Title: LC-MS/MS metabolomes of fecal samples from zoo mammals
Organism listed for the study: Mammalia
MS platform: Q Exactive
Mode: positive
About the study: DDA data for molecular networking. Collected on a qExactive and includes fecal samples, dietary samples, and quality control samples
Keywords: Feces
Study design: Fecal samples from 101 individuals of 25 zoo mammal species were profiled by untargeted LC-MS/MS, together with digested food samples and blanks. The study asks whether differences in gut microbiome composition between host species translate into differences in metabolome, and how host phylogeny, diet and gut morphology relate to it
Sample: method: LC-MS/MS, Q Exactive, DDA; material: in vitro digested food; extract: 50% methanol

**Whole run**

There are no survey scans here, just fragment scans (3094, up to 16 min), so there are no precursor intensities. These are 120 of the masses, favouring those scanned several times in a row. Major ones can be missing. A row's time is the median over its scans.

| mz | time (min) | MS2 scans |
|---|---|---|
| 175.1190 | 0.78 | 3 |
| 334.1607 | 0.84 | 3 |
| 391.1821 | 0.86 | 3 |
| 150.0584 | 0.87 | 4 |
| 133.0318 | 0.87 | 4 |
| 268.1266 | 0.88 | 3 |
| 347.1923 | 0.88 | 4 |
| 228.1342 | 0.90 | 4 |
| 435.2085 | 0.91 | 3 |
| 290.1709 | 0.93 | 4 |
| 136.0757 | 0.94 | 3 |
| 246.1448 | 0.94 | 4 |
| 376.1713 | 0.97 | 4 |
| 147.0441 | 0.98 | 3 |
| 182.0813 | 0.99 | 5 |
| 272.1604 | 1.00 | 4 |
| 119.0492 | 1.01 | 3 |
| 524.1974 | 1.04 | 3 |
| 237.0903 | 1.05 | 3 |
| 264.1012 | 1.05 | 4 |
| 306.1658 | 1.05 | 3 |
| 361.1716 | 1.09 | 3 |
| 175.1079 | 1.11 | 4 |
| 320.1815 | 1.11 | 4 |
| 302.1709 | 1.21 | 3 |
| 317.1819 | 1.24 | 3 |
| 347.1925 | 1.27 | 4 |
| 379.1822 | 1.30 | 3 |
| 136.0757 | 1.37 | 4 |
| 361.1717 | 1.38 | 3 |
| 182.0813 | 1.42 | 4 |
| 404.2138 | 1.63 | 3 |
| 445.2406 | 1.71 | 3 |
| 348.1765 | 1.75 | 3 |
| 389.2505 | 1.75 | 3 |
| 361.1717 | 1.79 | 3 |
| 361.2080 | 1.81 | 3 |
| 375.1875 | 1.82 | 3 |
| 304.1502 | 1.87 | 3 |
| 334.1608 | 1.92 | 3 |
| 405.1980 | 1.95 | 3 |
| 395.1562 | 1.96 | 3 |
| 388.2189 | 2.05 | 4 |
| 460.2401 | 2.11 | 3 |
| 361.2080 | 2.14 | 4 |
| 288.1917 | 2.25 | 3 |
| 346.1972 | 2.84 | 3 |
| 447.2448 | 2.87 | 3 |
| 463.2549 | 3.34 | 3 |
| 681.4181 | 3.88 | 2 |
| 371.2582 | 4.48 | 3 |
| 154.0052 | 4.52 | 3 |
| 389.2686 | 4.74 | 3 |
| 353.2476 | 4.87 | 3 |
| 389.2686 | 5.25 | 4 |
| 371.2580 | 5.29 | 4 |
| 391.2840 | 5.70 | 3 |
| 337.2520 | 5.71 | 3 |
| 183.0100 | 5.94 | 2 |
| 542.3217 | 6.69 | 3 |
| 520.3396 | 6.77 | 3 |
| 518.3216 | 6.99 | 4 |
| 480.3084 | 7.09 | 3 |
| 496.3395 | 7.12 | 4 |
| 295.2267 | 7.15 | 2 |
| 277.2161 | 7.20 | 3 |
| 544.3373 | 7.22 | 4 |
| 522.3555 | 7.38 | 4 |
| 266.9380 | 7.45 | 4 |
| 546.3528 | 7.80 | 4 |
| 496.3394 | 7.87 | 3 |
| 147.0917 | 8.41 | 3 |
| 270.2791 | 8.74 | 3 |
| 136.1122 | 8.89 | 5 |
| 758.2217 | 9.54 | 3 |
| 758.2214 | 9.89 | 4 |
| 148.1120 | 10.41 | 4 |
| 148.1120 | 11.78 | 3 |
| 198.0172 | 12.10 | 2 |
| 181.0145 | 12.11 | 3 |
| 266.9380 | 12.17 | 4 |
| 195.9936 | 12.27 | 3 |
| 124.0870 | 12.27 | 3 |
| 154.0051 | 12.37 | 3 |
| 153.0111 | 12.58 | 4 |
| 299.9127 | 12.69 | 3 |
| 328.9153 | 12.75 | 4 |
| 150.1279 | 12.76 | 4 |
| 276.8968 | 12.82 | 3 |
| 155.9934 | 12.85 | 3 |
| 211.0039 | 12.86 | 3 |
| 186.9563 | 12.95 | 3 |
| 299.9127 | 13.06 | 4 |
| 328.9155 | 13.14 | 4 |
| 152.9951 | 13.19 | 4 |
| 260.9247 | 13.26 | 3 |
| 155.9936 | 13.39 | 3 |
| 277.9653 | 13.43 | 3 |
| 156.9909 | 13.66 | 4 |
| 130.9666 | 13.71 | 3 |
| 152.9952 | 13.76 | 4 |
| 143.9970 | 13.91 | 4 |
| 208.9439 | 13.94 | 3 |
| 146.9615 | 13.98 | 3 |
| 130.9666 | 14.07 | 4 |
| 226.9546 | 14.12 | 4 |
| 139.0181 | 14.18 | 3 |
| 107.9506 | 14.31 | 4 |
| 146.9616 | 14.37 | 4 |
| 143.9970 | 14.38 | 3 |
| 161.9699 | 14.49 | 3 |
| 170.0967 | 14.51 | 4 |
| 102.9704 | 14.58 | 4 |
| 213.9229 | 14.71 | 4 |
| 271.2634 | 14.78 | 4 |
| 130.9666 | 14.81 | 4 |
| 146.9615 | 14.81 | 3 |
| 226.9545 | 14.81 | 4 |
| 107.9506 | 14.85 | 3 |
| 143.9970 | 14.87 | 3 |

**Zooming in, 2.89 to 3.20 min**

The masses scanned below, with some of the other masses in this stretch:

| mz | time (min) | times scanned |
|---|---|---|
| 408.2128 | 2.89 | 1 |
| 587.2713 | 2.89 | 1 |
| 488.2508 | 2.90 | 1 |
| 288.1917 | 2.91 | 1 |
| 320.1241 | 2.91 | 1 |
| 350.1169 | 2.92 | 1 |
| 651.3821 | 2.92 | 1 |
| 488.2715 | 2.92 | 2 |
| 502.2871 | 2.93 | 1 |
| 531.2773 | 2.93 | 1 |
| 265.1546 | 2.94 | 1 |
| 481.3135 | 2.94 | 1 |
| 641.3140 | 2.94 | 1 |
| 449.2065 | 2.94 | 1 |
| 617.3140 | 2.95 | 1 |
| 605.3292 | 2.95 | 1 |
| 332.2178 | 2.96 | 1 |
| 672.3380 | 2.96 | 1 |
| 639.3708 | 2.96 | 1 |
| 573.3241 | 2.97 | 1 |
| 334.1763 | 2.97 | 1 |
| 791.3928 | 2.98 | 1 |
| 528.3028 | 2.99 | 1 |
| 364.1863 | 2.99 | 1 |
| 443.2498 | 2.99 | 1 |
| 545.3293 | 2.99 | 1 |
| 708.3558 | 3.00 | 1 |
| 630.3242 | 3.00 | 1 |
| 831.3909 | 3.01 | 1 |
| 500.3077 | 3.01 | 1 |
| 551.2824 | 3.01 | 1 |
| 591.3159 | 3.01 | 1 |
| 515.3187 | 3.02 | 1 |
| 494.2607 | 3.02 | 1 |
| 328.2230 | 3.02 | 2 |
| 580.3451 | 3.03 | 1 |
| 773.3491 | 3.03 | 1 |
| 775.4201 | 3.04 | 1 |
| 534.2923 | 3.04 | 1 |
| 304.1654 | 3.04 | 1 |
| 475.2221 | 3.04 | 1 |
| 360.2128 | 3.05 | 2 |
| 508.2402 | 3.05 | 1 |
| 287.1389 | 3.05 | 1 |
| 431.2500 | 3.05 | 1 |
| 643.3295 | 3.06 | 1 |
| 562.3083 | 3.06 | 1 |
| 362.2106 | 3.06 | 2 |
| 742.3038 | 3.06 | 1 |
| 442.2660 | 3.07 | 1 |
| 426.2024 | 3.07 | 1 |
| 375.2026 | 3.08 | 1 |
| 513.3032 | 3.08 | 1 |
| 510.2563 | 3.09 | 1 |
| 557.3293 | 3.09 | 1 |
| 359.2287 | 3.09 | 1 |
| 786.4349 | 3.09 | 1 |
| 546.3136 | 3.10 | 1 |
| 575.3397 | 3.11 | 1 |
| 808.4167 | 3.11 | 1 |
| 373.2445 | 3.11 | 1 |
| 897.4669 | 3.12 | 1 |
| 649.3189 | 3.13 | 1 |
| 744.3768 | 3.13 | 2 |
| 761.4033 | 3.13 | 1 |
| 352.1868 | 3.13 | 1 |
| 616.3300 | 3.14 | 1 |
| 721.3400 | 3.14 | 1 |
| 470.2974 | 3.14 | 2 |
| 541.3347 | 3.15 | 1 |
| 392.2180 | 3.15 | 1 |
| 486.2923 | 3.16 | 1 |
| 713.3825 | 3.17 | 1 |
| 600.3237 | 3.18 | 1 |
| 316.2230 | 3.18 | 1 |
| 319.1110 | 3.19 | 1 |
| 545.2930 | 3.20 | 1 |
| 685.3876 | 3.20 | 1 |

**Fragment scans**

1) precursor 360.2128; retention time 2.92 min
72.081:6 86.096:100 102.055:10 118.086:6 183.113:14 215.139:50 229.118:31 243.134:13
Ion C16H30N3O6+, likely [M+H]+ of C16H29N3O6; structure open.
Possible structures for C16H29N3O6 [M+H]+ (probability): Ile-Glu-Val, CCC(C)C(N)C(=O)NC(CCC(=O)O)C(=O)NC(C(=O)O)C(C)C: 43% | Leu-Glu-Val, CC(C)CC(N)C(=O)NC(CCC(=O)O)C(=O)NC(C(=O)O)C(C)C: 9% | other: 48%
Peak assignments: 72.081 = C4H10N+ | 86.096 = C5H12N+ | 102.055 = C4H8NO2+ | 118.086 = C5H12NO2+ | 183.113 = C9H15N2O2+ | 215.139 = C10H19N2O3+ | 229.118 = C10H17N2O4+ | 243.134 = C11H19N2O4+

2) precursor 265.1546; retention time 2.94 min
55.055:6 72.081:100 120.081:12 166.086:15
[M+H]+ of C14H20N2O3; probably Valylphenylalanine, CC(C)C(N)C(=O)NC(Cc1ccccc1)C(=O)O or a near isomer. Class: Carboxylic acids and derivatives.
Peak assignments: 55.055 = C4H7+ | 72.081 = C4H10N+ | 120.081 = C8H10N+ | 166.086 = C9H12NO2+ (C5H9NO lost)

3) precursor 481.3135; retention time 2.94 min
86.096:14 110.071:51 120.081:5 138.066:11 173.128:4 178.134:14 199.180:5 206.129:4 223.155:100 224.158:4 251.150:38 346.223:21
Ion C23H41N6O5+, likely [M+H]+ of C23H40N6O5; structure open. Class: Polypeptides.
Possible structures for C23H40N6O5 [M+H]+ (probability): CC(C)CC(NC(=O)C(N)Cc1cnc[nH]1)C(=O)NC(CC(C)C)C(=O)NC(C(=O)O)C(C)C (in silico): 6% | CCC(C)C(NC(=O)C(N)Cc1cnc[nH]1)C(=O)NC(CC(C)C)C(=O)NC(C(=O)O)C(C)C (in silico): 4% | other: 90%
Peak assignments: 86.096 = C5H12N+ | 110.071 = C5H8N3+ | 120.081 = C8H10N+ | 138.066 = C6H8N3O+ | 173.128 = C8H17N2O2+ | 178.134 = C10H16N3+ | 199.180 = C11H23N2O+ | 206.129 = C11H16N3O+ | 223.155 = C11H19N4O+ | 251.150 = C12H19N4O2+ | 346.223 = C18H28N5O2+

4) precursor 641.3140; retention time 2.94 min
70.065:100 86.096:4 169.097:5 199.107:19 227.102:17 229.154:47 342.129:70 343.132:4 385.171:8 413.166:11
Ion formula probably C28H45N6O11+.
Peak assignments: 70.065 = C4H8N+ | 86.096 = C5H12N+ | 169.097 = C8H13N2O2+ | 199.107 = C9H15N2O3+ | 227.102 = C10H15N2O4+ | 229.154 = C11H21N2O3+ | 342.129 = C14H20N3O7+ | 413.166 = C17H25N4O8+

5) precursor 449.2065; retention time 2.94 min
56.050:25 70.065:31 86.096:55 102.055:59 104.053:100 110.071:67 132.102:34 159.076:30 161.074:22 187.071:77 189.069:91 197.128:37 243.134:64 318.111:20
Ion C18H33N4O7S+, likely [M+H]+ of C18H32N4O7S; structure open.
Peak assignments: 56.050 = C3H6N+ | 70.065 = C4H8N+ | 86.096 = C5H12N+ | 102.055 = C4H8NO2+ | 104.053 = C4H10NS+ | 110.071 = C5H8N3+ | 132.102 = C6H14NO2+ | 159.076 = C6H11N2O3+ | 161.074 = C6H13N2OS+ | 187.071 = C7H11N2O4+ | 197.128 = C10H17N2O2+ | 243.134 = C11H19N2O4+ | 318.111 = C12H20N3O5S+

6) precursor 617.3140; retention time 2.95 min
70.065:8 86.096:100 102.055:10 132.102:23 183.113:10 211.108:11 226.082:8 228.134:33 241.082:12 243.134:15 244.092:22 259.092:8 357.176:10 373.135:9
Ion C26H45N6O11+, likely [M+H]+ of C26H44N6O11; structure open.
Peak assignments: 70.065 = C4H8N+ | 86.096 = C5H12N+ | 102.055 = C4H8NO2+ | 132.102 = C6H14NO2+ | 183.113 = C9H15N2O2+ | 211.108 = C10H15N2O3+ | 226.082 = C9H12N3O4+ | 228.134 = C10H18N3O3+ | 241.082 = C10H13N2O5+ | 243.134 = C11H19N2O4+ | 244.092 = C9H14N3O5+ | 259.092 = C10H15N2O6+ | 373.135 = C14H21N4O8+

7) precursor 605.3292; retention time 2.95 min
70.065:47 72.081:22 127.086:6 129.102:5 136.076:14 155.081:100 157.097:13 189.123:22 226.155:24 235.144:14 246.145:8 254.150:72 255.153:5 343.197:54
Ion C29H45N6O8+, likely [M+H]+ of C29H44N6O8; structure open. A better scan would help confirm this.
Possible structures (probability): CCC(C)C(NC(=O)C1CCCN1C(=O)C(N)C(C)C)C(=O)NC(CC(N)=O)C(=O)NC(Cc1ccc(O)cc1)C(=O)O as [M+H]+ (in silico): 8% | CC(C)CC1NC(=O)C(C(C)C)NC(=O)C2CCCN2C(=O)C(CC(=O)O)NC(=O)C(Cc2ccc(O)cc2)NC1=O as [M+NH4]+: 3% | other: 89%
Peak assignments: 70.065 = C4H8N+ | 72.081 = C4H10N+ | 127.086 = C6H11N2O+ | 129.102 = C6H13N2O+ | 136.076 = C8H10NO+ | 155.081 = C7H11N2O2+ | 157.097 = C7H13N2O2+ | 189.123 = C8H17N2O3+ | 226.155 = C11H20N3O2+ | 235.144 = C13H19N2O2+ | 246.145 = C10H20N3O4+ | 254.150 = C12H20N3O3+ | 343.197 = C15H27N4O5+

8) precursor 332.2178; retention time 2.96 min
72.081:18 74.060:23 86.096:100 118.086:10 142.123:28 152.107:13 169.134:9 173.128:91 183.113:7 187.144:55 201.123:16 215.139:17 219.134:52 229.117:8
Tentatively Ile-Thr-Val, CCC(C)C(N)C(=O)NC(C(=O)NC(C(=O)O)C(C)C)C(C)O or a related isomer (C15H29N3O5, [M+H]+). Class: Polypeptides.
Possible structures for C15H29N3O5 [M+H]+ (probability): Ile-Thr-Val, CCC(C)C(N)C(=O)NC(C(=O)NC(C(=O)O)C(C)C)C(C)O: 41% | Leu-Thr-Val, CC(C)CC(N)C(=O)NC(C(=O)NC(C(=O)O)C(C)C)C(C)O: 7% | other: 52%
Peak assignments: 72.081 = C4H10N+ | 74.060 = C3H8NO+ | 86.096 = C5H12N+ | 118.086 = C5H12NO2+ | 142.123 = C8H16NO+ | 152.107 = C9H14NO+ | 169.134 = C9H17N2O+ | 173.128 = C8H17N2O2+ | 183.113 = C9H15N2O2+ | 187.144 = C9H19N2O2+ | 201.123 = C9H17N2O3+ | 215.139 = C10H19N2O3+ | 219.134 = C9H19N2O4+ | 229.117 = C10H17N2O4+

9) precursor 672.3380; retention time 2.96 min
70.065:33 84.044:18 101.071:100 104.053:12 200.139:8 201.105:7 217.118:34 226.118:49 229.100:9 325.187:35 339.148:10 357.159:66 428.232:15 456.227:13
Fragments with one fitting formula: 101.071 C4H9N2O+, 84.044 C4H6NO+, 70.065 C4H8N+. Possible markers: 84.044 (glutamate or glutamine fragment), 70.065 (proline immonium). Formula candidates: C29H50N7O9S+, score 0.15.

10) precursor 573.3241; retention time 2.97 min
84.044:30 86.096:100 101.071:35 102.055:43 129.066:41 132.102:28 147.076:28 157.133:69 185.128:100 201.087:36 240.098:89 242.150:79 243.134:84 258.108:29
Ion formula probably C25H45N6O9+.
Peak assignments: 84.044 = C4H6NO+ | 86.096 = C5H12N+ | 101.071 = C4H9N2O+ | 102.055 = C4H8NO2+ | 129.066 = C5H9N2O2+ | 132.102 = C6H14NO2+ | 147.076 = C5H11N2O3+ | 157.133 = C8H17N2O+ | 185.128 = C9H17N2O2+ | 201.087 = C8H13N2O4+ | 240.098 = C10H14N3O4+ | 242.150 = C11H20N3O3+ | 243.134 = C11H19N2O4+ | 258.108 = C10H16N3O5+

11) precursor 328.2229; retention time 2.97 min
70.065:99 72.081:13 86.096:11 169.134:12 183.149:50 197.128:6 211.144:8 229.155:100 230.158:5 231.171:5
Tentatively Diprotin B, CC(C)CC(NC(=O)C1CCCN1C(=O)C(N)C(C)C)C(=O)O or a related isomer (C16H29N3O4, [M+H]+). Class: Carboxylic acids and derivatives.
Possible structures for C16H29N3O4 [M+H]+ (probability): Diprotin B, CC(C)CC(NC(=O)C1CCCN1C(=O)C(N)C(C)C)C(=O)O: 30% | CCC(C)C(NC(=O)C1CCCN1C(=O)C(N)C(C)C)C(=O)O: 11% | other: 59%
Peak assignments: 70.065 = C4H8N+ | 72.081 = C4H10N+ | 86.096 = C5H12N+ | 169.134 = C9H17N2O+ | 183.149 = C10H19N2O+ | 197.128 = C10H17N2O2+ | 211.144 = C11H19N2O2+ | 229.155 = C11H21N2O3+ (C5H9NO lost) | 231.171 = C11H23N2O3+ (C5H7NO lost)

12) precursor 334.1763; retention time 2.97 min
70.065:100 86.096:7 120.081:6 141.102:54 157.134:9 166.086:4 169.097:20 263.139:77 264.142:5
[M+H]+ of C17H23N3O4; probably Ala-Pro-Phe, CC(N)C(=O)N1CCCC1C(=O)NC(Cc1ccccc1)C(=O)O or a near isomer. Class: Polypeptides.
Peak assignments: 70.065 = C4H8N+ | 86.096 = C5H12N+ | 120.081 = C8H10N+ | 141.102 = C7H13N2O+ | 157.134 = C8H17N2O+ | 166.086 = C9H12NO2+ | 169.097 = C8H13N2O2+ | 263.139 = C14H19N2O3+ (C3H5NO lost)

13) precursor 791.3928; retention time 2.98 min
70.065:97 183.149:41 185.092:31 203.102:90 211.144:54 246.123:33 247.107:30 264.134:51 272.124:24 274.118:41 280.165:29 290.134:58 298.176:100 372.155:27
Ion C36H55N8O12+, likely [M+H]+ of C36H54N8O12; structure open. Class: Polypeptides.
Possible structures for C36H54N8O12 [M+H]+ (probability): CC(C)CC(NC(=O)C1CCCN1C(=O)C(Cc1ccc(O)cc1)NC(=O)C(N)CCC(N)=O)C(=O)NC(CO)C(=O)N1CCCC1C(=O)NC(CO)C(=O)O (in silico): 8% | CCC(C)C(NC(=O)C1CCCN1C(=O)C(Cc1ccc(O)cc1)NC(=O)C(N)CCC(N)=O)C(=O)NC(CO)C(=O)N1CCCC1C(=O)NC(CO)C(=O)O (in silico): 4% | other: 88%
Peak assignments: 70.065 = C4H8N+ | 183.149 = C10H19N2O+ | 185.092 = C8H13N2O3+ | 203.102 = C8H15N2O4+ | 211.144 = C11H19N2O2+ | 246.123 = C13H16N3O2+ | 247.107 = C13H15N2O3+ | 264.134 = C13H18N3O3+ | 272.124 = C11H18N3O5+ | 274.118 = C14H16N3O3+ | 280.165 = C14H22N3O3+ | 290.134 = C11H20N3O6+ | 298.176 = C14H24N3O4+ | 372.155 = C19H22N3O5+

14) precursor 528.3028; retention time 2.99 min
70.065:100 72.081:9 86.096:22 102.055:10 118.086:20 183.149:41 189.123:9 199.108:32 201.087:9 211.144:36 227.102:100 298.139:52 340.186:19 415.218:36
Ion C24H42N5O8+, likely [M+H]+ of C24H41N5O8; structure open. Class: Polypeptides.
Possible structures for C24H41N5O8 [M+H]+ (probability): CCC(C)C(N)C(=O)N1CCCC1C(=O)NC(CCC(=O)O)C(=O)NC(C)C(=O)NC(C(=O)O)C(C)C (in silico): 14% | other: 86%
Peak assignments: 70.065 = C4H8N+ | 72.081 = C4H10N+ | 86.096 = C5H12N+ | 102.055 = C4H8NO2+ | 118.086 = C5H12NO2+ | 183.149 = C10H19N2O+ | 189.123 = C8H17N2O3+ | 199.108 = C9H15N2O3+ | 201.087 = C8H13N2O4+ | 211.144 = C11H19N2O2+ | 227.102 = C10H15N2O4+ | 298.139 = C13H20N3O5+ | 340.186 = C16H26N3O5+ | 415.218 = C18H31N4O7+

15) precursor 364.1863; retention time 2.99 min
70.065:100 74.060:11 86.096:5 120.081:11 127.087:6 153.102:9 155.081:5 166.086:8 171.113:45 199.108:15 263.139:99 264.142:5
[M+H]+ of C18H25N3O5; probably Thr-Pro-Phe, CC(O)C(N)C(=O)N1CCCC1C(=O)NC(Cc1ccccc1)C(=O)O or a near isomer. Class: Polypeptides.
Peak assignments: 70.065 = C4H8N+ | 74.060 = C3H8NO+ | 86.096 = C5H12N+ | 120.081 = C8H10N+ | 127.087 = C6H11N2O+ | 153.102 = C8H13N2O+ | 155.081 = C7H11N2O2+ | 166.086 = C9H12NO2+ | 171.113 = C8H15N2O2+ | 199.108 = C9H15N2O3+ | 263.139 = C14H19N2O3+

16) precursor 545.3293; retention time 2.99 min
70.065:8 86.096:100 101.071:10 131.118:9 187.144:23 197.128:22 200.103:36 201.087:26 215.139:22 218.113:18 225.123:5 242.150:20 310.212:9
Ion formula probably C24H45N6O8+.
Peak assignments: 70.065 = C4H8N+ | 86.096 = C5H12N+ | 101.071 = C4H9N2O+ | 131.118 = C6H15N2O+ | 187.144 = C9H19N2O2+ | 197.128 = C10H17N2O2+ | 200.103 = C8H14N3O3+ | 201.087 = C8H13N2O4+ | 215.139 = C10H19N2O3+ | 218.113 = C8H16N3O4+ | 225.123 = C11H17N2O3+ | 242.150 = C11H20N3O3+ | 310.212 = C16H28N3O3+

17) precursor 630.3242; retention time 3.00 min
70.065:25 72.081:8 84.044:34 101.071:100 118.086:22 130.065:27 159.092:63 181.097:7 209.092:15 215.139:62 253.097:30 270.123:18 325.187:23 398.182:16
Ion C30H44N7O8+, likely [M+H]+ of C30H43N7O8; structure open.
Possible structures for C30H43N7O8 [M+H]+ (probability): CC(C)C(NC(=O)C1CCCN1C(=O)C(NC(=O)C(Cc1c[nH]c2ccccc12)NC(=O)C(N)CCC(N)=O)C(C)O)C(=O)O (in silico): 7% | CC(C)C(NC(=O)C1CCCN1C(=O)C(CCC(N)=O)NC(=O)C(NC(=O)C(N)Cc1c[nH]c2ccccc12)C(C)O)C(=O)O (in silico): 6% | other: 87%
Peak assignments: 70.065 = C4H8N+ | 72.081 = C4H10N+ | 84.044 = C4H6NO+ | 101.071 = C4H9N2O+ | 118.086 = C5H12NO2+ | 130.065 = C9H8N+ | 159.092 = C10H11N2+ | 181.097 = C9H13N2O2+ | 209.092 = C10H13N2O3+ | 215.139 = C10H19N2O3+ | 253.097 = C15H13N2O2+ | 270.123 = C15H16N3O2+

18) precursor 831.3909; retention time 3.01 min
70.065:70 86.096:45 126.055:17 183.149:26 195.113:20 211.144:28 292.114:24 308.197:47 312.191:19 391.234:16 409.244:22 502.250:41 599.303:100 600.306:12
Ion formula probably C43H55N6O11+.
Peak assignments: 70.065 = C4H8N+ | 86.096 = C5H12N+ | 126.055 = C6H8NO2+ | 183.149 = C10H19N2O+ | 195.113 = C10H15N2O2+ | 211.144 = C11H19N2O2+ | 292.114 = C10H18N3O7+ | 308.197 = C16H26N3O3+ | 312.191 = C15H26N3O4+ | 502.250 = C21H36N5O9+ | 599.303 = C26H43N6O10+

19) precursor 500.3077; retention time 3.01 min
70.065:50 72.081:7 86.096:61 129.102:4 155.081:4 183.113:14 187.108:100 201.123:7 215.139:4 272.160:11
Ion formula C23H42N5O7+; adduct and structure open. Class: Polypeptides.
Peak assignments: 70.065 = C4H8N+ | 72.081 = C4H10N+ | 86.096 = C5H12N+ | 129.102 = C6H13N2O+ | 155.081 = C7H11N2O2+ | 183.113 = C9H15N2O2+ | 187.108 = C8H15N2O3+ | 201.123 = C9H17N2O3+ | 215.139 = C10H19N2O3+ | 272.160 = C12H22N3O4+

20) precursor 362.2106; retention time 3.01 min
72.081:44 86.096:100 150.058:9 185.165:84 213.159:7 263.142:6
Ion C16H32N3O4S+, likely [M+H]+ of C16H31N3O4S; structure open. Class: Polypeptides.
Possible structures for C16H31N3O4S [M+H]+ (probability): Ile-Val-Met, CCC(C)C(N)C(=O)NC(C(=O)NC(CCSC)C(=O)O)C(C)C: 19% | Leu-Val-Met, CSCCC(NC(=O)C(NC(=O)C(N)CC(C)C)C(C)C)C(=O)O: 5% | Val-Ile-Met, CCC(C)C(NC(=O)C(N)C(C)C)C(=O)NC(CCSC)C(=O)O: 4% | other: 72%
Peak assignments: 72.081 = C4H10N+ | 86.096 = C5H12N+ | 150.058 = C5H12NO2S+ | 185.165 = C10H21N2O+ | 213.159 = C11H21N2O2+ | 263.142 = C11H23N2O3S+ (C5H9NO lost)

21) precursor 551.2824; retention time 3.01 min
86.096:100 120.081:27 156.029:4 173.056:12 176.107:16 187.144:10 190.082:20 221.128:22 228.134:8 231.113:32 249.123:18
Ion C25H39N6O8+, likely [M+H]+ of C25H38N6O8; structure open. Class: Carboxylic acids and derivatives.
Possible structures for C25H38N6O8 [M+H]+ (probability): CCC(C)C(NC(=O)C(NC(=O)C(N)Cc1ccccc1)C(C)O)C(=O)NC(CC(N)=O)C(=O)NCC(=O)O (in silico): 10% | other: 90%
Peak assignments: 86.096 = C5H12N+ | 120.081 = C8H10N+ | 156.029 = C6H6NO4+ | 173.056 = C6H9N2O4+ | 176.107 = C11H14NO+ | 187.144 = C9H19N2O2+ | 190.082 = C6H12N3O4+ | 221.128 = C12H17N2O2+ | 228.134 = C10H18N3O3+ | 231.113 = C13H15N2O2+ | 249.123 = C13H17N2O3+

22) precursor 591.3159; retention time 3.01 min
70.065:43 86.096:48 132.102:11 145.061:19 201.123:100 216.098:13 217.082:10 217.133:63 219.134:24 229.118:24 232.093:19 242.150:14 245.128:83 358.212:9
Ion C28H43N6O8+, likely [M+H]+ of C28H42N6O8; structure open. A better scan would help confirm this.
Peak assignments: 70.065 = C4H8N+ | 86.096 = C5H12N+ | 132.102 = C6H14NO2+ | 145.061 = C5H9N2O3+ | 201.123 = C9H17N2O3+ | 216.098 = C8H14N3O4+ | 217.133 = C13H17N2O+ | 219.134 = C9H19N2O4+ | 229.118 = C10H17N2O4+ | 232.093 = C8H14N3O5+ | 242.150 = C11H20N3O3+ | 245.128 = C14H17N2O2+ | 358.212 = C20H28N3O3+

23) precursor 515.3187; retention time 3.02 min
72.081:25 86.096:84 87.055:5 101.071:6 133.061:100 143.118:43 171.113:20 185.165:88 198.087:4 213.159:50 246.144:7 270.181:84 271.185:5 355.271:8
Ion C23H43N6O7+, likely [M+H]+ of C23H42N6O7; structure open.
Peak assignments: 72.081 = C4H10N+ | 86.096 = C5H12N+ | 87.055 = C3H7N2O+ | 101.071 = C4H9N2O+ | 133.061 = C4H9N2O3+ | 143.118 = C7H15N2O+ | 171.113 = C8H15N2O2+ | 185.165 = C10H21N2O+ | 198.087 = C8H12N3O3+ | 213.159 = C11H21N2O2+ | 246.144 = C10H20N3O4+ | 270.181 = C13H24N3O3+ | 355.271 = C18H35N4O3+

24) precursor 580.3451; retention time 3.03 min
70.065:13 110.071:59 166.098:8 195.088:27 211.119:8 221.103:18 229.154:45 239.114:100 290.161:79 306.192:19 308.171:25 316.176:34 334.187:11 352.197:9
Ion formula probably C27H46N7O7+. Class: Polypeptides.
Possible structures for C27H45N7O7 [M+H]+ (probability): CCC(C)C(NC(=O)C1CCCN1C(=O)C(NC(=O)C(N)Cc1cnc[nH]1)C(C)O)C(=O)NC(CC(C)C)C(=O)O (in silico): 6% | CCC(C)C(NC(=O)C1CCCN1)C(=O)NC(Cc1cnc[nH]1)C(=O)NC(C(=O)NC(CC(C)C)C(=O)O)C(C)O (in silico): 4% | CCC(C)C(N)C(=O)NC(C(=O)NC(Cc1cnc[nH]1)C(=O)N1CCCC1C(=O)NC(C(=O)O)C(C)CC)C(C)O (in silico): 4% | other: 86%
Peak assignments: 70.065 = C4H8N+ | 110.071 = C5H8N3+ | 166.098 = C8H12N3O+ | 195.088 = C8H11N4O2+ | 211.119 = C9H15N4O2+ | 221.103 = C10H13N4O2+ | 229.154 = C11H21N2O3+ | 239.114 = C10H15N4O3+ | 290.161 = C14H20N5O2+ | 308.171 = C14H22N5O3+ | 334.187 = C16H24N5O3+ | 352.197 = C16H26N5O4+

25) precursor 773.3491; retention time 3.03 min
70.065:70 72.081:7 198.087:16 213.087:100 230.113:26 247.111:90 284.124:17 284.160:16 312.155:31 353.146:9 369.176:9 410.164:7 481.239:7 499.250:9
Fragments with one fitting formula: 72.081 C4H10N+, 70.065 C4H8N+. Possible markers: 70.065 (proline immonium).

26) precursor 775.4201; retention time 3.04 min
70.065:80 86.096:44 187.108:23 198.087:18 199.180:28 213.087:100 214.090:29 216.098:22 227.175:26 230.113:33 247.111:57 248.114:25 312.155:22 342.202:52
Fragments with one fitting formula: 86.096 C5H12N+, 70.065 C4H8N+. Possible markers: 86.096 (leucine or isoleucine immonium), 70.065 (proline immonium).

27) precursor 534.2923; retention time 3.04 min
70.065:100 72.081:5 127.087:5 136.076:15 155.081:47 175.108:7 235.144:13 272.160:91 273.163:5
Ion formula probably C26H40N5O7+.
Peak assignments: 70.065 = C4H8N+ | 72.081 = C4H10N+ | 127.087 = C6H11N2O+ | 136.076 = C8H10NO+ | 155.081 = C7H11N2O2+ | 175.108 = C7H15N2O3+ | 235.144 = C13H19N2O2+ | 272.160 = C12H22N3O4+

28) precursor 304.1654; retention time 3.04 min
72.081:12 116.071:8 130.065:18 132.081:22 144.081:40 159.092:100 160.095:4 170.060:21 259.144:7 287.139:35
[M+H]+ of C16H21N3O3; probably tryptophylvaline, CC(C)C(NC(=O)C(N)Cc1c[nH]c2ccccc12)C(=O)O or a near isomer. Class: Carboxylic acids and derivatives.
Peak assignments: 72.081 = C4H10N+ | 116.071 = C5H10NO2+ | 130.065 = C9H8N+ | 132.081 = C9H10N+ | 144.081 = C10H10N+ | 159.092 = C10H11N2+ | 170.060 = C11H8NO+ | 259.144 = C15H19N2O2+ (CH3NO lost) | 287.139 = C16H19N2O3+ (NH3 lost)

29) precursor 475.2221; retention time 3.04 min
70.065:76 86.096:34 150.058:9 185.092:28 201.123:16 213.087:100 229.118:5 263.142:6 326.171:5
Ion C20H35N4O7S+, likely [M+H]+ of C20H34N4O7S; structure open. Class: Polypeptides.
Possible structures for C20H34N4O7S [M+H]+ (probability): CCC(C)C(NC(=O)C(CC(=O)O)NC(=O)C1CCCN1)C(=O)NC(CCSC)C(=O)O (in silico): 14% | CSCCC(NC(=O)C(CC(C)C)NC(=O)C(CC(=O)O)NC(=O)C1CCCN1)C(=O)O (in silico): 4% | other: 82%
Peak assignments: 70.065 = C4H8N+ | 86.096 = C5H12N+ | 150.058 = C5H12NO2S+ | 185.092 = C8H13N2O3+ | 201.123 = C9H17N2O3+ | 213.087 = C9H13N2O4+ | 229.118 = C10H17N2O4+ | 326.171 = C15H24N3O5+

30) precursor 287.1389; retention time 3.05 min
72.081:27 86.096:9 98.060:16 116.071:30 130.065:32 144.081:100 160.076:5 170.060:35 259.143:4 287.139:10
Appears at about the same time as scan 28, and the two masses fit one molecule, C16H21N3O3, as [M+H]+ there and [M+H-NH3]+ here. The ion is then C16H19N2O3+.
Peak assignments: 72.081 = C4H10N+ | 86.096 = C5H12N+ | 98.060 = C5H8NO+ | 116.071 = C5H10NO2+ | 130.065 = C9H8N+ | 144.081 = C10H10N+ | 160.076 = C10H10NO+ | 170.060 = C11H8NO+ | 259.143 = C15H19N2O2+ (CO lost) | 287.139 = C16H19N2O3+ precursor

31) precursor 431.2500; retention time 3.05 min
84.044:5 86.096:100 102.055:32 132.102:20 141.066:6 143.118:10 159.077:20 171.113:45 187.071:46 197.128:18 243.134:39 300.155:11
Ion C19H35N4O7+, likely [M+H]+ of C19H34N4O7; structure open. Class: Polypeptides.
Peak assignments: 84.044 = C4H6NO+ | 86.096 = C5H12N+ | 102.055 = C4H8NO2+ | 132.102 = C6H14NO2+ | 141.066 = C6H9N2O2+ | 143.118 = C7H15N2O+ | 159.077 = C6H11N2O3+ | 171.113 = C8H15N2O2+ | 187.071 = C7H11N2O4+ | 197.128 = C10H17N2O2+ | 243.134 = C11H19N2O4+ | 300.155 = C13H22N3O5+

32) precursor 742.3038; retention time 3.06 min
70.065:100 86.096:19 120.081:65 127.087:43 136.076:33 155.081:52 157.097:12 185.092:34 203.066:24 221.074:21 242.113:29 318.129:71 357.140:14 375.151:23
Fragments with one fitting formula: 157.097 C7H13N2O2+, 155.081 C7H11N2O2+, 136.076 C8H10NO+, 127.087 C6H11N2O+, 120.081 C8H10N+, 86.096 C5H12N+, 70.065 C4H8N+. Possible markers: 136.076 (tyrosine immonium), 120.081 (phenylalanine immonium), 86.096 (leucine or isoleucine immonium). Formula candidates: C34H44N7O12+, score 0.16.

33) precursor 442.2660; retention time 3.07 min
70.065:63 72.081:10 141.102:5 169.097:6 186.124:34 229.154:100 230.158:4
Ion C20H36N5O6+, likely [M+H]+ of C20H35N5O6; structure open.
Possible structures for C20H35N5O6 [M+H]+ (probability): CCC(C)C(NC(=O)C1CCCN1C(=O)C(NC(=O)C(N)CC(N)=O)C(C)C)C(=O)O (in silico): 12% | CC(C)CC(NC(=O)C1CCCN1C(=O)C(NC(=O)C(N)CC(N)=O)C(C)C)C(=O)O (in silico): 6% | other: 82%
Peak assignments: 70.065 = C4H8N+ | 72.081 = C4H10N+ | 141.102 = C7H13N2O+ | 169.097 = C8H13N2O2+ | 186.124 = C8H16N3O2+ | 229.154 = C11H21N2O3+

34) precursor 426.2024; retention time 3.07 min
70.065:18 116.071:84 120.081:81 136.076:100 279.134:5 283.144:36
[M+H]+ of C23H27N3O5; probably Phe-Tyr-Pro, NC(Cc1ccccc1)C(=O)NC(Cc1ccc(O)cc1)C(=O)N1CCCC1C(=O)O or a near isomer. Class: Carboxylic acids and derivatives.
Peak assignments: 70.065 = C4H8N+ | 116.071 = C5H10NO2+ | 120.081 = C8H10N+ | 136.076 = C8H10NO+ | 279.134 = C14H19N2O4+ | 283.144 = C17H19N2O2+

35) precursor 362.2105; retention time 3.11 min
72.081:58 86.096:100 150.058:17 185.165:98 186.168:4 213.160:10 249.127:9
Ion C16H32N3O4S+, likely [M+H]+ of C16H31N3O4S; structure open. Class: Polypeptides.
Possible structures for C16H31N3O4S [M+H]+ (probability): Ile-Val-Met, CCC(C)C(N)C(=O)NC(C(=O)NC(CCSC)C(=O)O)C(C)C: 19% | Leu-Val-Met, CSCCC(NC(=O)C(NC(=O)C(N)CC(C)C)C(C)C)C(=O)O: 5% | Val-Ile-Met, CCC(C)C(NC(=O)C(N)C(C)C)C(=O)NC(CCSC)C(=O)O: 4% | other: 72%
Peak assignments: 72.081 = C4H10N+ | 86.096 = C5H12N+ | 150.058 = C5H12NO2S+ | 185.165 = C10H21N2O+ | 213.160 = C11H21N2O2+ | 249.127 = C10H21N2O3S+

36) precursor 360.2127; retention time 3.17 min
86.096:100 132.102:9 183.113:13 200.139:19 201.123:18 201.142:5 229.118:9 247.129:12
Ion C16H30N3O6+, likely [M+H]+ of C16H29N3O6; structure open.
Possible structures for C16H29N3O6 [M+H]+ (probability): Ile-Asp-Ile, CCC(C)C(N)C(=O)NC(CC(=O)O)C(=O)NC(C(=O)O)C(C)CC: 13% | Leu-Asp-Ile, CCC(C)C(NC(=O)C(CC(=O)O)NC(=O)C(N)CC(C)C)C(=O)O: 8% | Ile-Asp-Leu, CCC(C)C(N)C(=O)NC(CC(=O)O)C(=O)NC(CC(C)C)C(=O)O: 6% | Leu-Asp-Leu, CC(C)CC(N)C(=O)NC(CC(=O)O)C(=O)NC(CC(C)C)C(=O)O: 6% | other: 67%
Peak assignments: 86.096 = C5H12N+ | 132.102 = C6H14NO2+ | 183.113 = C9H15N2O2+ | 200.139 = C9H18N3O2+ | 201.123 = C9H17N2O3+ | 229.118 = C10H17N2O4+ | 247.129 = C10H19N2O5+

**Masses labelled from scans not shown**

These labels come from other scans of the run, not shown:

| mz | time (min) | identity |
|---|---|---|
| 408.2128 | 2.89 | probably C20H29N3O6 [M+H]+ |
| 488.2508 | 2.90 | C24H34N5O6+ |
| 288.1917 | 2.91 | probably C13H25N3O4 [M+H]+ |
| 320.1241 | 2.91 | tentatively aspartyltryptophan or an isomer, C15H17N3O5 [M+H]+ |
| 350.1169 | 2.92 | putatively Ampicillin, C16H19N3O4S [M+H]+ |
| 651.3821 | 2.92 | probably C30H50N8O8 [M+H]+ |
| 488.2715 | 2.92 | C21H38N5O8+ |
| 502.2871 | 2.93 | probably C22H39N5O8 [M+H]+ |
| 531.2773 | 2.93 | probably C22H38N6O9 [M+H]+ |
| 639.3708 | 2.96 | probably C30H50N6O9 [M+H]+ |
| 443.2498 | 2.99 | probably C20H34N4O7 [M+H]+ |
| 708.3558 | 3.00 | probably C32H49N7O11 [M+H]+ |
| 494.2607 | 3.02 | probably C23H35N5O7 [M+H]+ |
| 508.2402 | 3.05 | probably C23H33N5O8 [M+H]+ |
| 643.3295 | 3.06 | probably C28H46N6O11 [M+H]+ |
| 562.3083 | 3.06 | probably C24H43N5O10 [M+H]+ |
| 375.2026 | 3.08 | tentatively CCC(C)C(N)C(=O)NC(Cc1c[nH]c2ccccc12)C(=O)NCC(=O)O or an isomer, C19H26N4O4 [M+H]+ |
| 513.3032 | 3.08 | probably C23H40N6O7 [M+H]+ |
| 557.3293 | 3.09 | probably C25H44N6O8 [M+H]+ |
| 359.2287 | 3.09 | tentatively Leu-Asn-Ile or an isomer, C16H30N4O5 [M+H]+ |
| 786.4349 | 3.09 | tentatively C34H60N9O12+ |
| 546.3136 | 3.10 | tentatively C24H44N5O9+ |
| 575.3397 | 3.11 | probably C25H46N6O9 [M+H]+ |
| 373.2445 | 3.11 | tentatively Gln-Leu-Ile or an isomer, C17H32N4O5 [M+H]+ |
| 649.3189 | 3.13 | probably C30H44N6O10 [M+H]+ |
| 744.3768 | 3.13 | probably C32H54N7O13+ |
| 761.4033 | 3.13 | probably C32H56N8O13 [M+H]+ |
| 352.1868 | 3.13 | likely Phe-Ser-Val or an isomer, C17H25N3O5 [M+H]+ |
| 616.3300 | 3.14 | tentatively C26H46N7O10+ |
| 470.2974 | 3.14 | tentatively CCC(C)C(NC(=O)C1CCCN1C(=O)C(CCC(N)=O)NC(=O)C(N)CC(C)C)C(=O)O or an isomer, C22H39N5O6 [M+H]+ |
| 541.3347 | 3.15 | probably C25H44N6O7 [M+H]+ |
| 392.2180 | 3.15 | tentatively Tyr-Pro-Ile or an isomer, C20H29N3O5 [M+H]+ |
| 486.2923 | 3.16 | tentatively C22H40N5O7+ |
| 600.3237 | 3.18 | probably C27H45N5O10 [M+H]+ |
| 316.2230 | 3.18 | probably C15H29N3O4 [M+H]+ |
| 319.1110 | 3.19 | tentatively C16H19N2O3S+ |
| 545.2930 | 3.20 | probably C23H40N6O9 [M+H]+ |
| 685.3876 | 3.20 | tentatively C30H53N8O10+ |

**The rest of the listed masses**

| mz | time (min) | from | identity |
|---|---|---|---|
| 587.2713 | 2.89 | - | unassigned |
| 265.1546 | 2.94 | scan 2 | likely Valylphenylalanine or an isomer, C14H20N2O3 [M+H]+ |
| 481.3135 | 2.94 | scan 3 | probably C23H40N6O5 [M+H]+ |
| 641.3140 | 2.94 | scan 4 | tentatively C28H45N6O11+ |
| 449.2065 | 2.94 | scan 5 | probably C18H32N4O7S [M+H]+ |
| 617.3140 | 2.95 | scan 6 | probably C26H44N6O11 [M+H]+ |
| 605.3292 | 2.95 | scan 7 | probably C29H44N6O8 [M+H]+ |
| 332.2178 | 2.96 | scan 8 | tentatively Ile-Thr-Val or an isomer, C15H29N3O5 [M+H]+ |
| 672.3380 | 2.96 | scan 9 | unassigned |
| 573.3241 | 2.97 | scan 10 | tentatively C25H45N6O9+ |
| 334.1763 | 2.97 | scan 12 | likely Ala-Pro-Phe or an isomer, C17H23N3O4 [M+H]+ |
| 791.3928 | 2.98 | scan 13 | probably C36H54N8O12 [M+H]+ |
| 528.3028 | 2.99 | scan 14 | probably C24H41N5O8 [M+H]+ |
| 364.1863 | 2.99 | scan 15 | likely Thr-Pro-Phe or an isomer, C18H25N3O5 [M+H]+ |
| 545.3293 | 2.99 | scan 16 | tentatively C24H45N6O8+ |
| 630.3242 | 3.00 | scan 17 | probably C30H43N7O8 [M+H]+ |
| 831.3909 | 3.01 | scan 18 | tentatively C43H55N6O11+ |
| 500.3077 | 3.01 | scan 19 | C23H42N5O7+ |
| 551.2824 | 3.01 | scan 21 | probably C25H38N6O8 [M+H]+ |
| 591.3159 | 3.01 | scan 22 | probably C28H42N6O8 [M+H]+ |
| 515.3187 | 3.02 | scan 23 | probably C23H42N6O7 [M+H]+ |
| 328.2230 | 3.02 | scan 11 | tentatively Diprotin B or an isomer, C16H29N3O4 [M+H]+ |
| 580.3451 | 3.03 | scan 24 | tentatively C27H46N7O7+ |
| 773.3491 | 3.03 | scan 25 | unassigned |
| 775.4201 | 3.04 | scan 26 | unassigned |
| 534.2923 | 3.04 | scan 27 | tentatively C26H40N5O7+ |
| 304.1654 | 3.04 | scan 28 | likely tryptophylvaline or an isomer, C16H21N3O3 [M+H]+ |
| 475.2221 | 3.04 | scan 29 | probably C20H34N4O7S [M+H]+ |
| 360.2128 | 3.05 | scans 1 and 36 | probably C16H29N3O6 [M+H]+ |
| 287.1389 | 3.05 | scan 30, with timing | probably [M+H-NH3]+ of the molecule that gives 304.1654 (likely tryptophylvaline or an isomer) |
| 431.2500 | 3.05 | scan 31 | probably C19H34N4O7 [M+H]+ |
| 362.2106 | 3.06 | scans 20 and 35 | probably C16H31N3O4S [M+H]+ |
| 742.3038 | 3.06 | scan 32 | unassigned |
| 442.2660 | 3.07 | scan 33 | probably C20H35N5O6 [M+H]+ |
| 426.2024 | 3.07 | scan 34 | likely Phe-Tyr-Pro or an isomer, C23H27N3O5 [M+H]+ |
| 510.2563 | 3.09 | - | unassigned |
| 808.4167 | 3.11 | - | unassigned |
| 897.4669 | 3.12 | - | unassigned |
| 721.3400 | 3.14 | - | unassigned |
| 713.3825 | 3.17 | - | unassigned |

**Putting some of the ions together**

- At 3.04 min, 2 masses probably come from one molecule, likely tryptophylvaline or an isomer (C16H21N3O3): 304.1654 [M+H]+ and 287.1389 [M+H-NH3]+.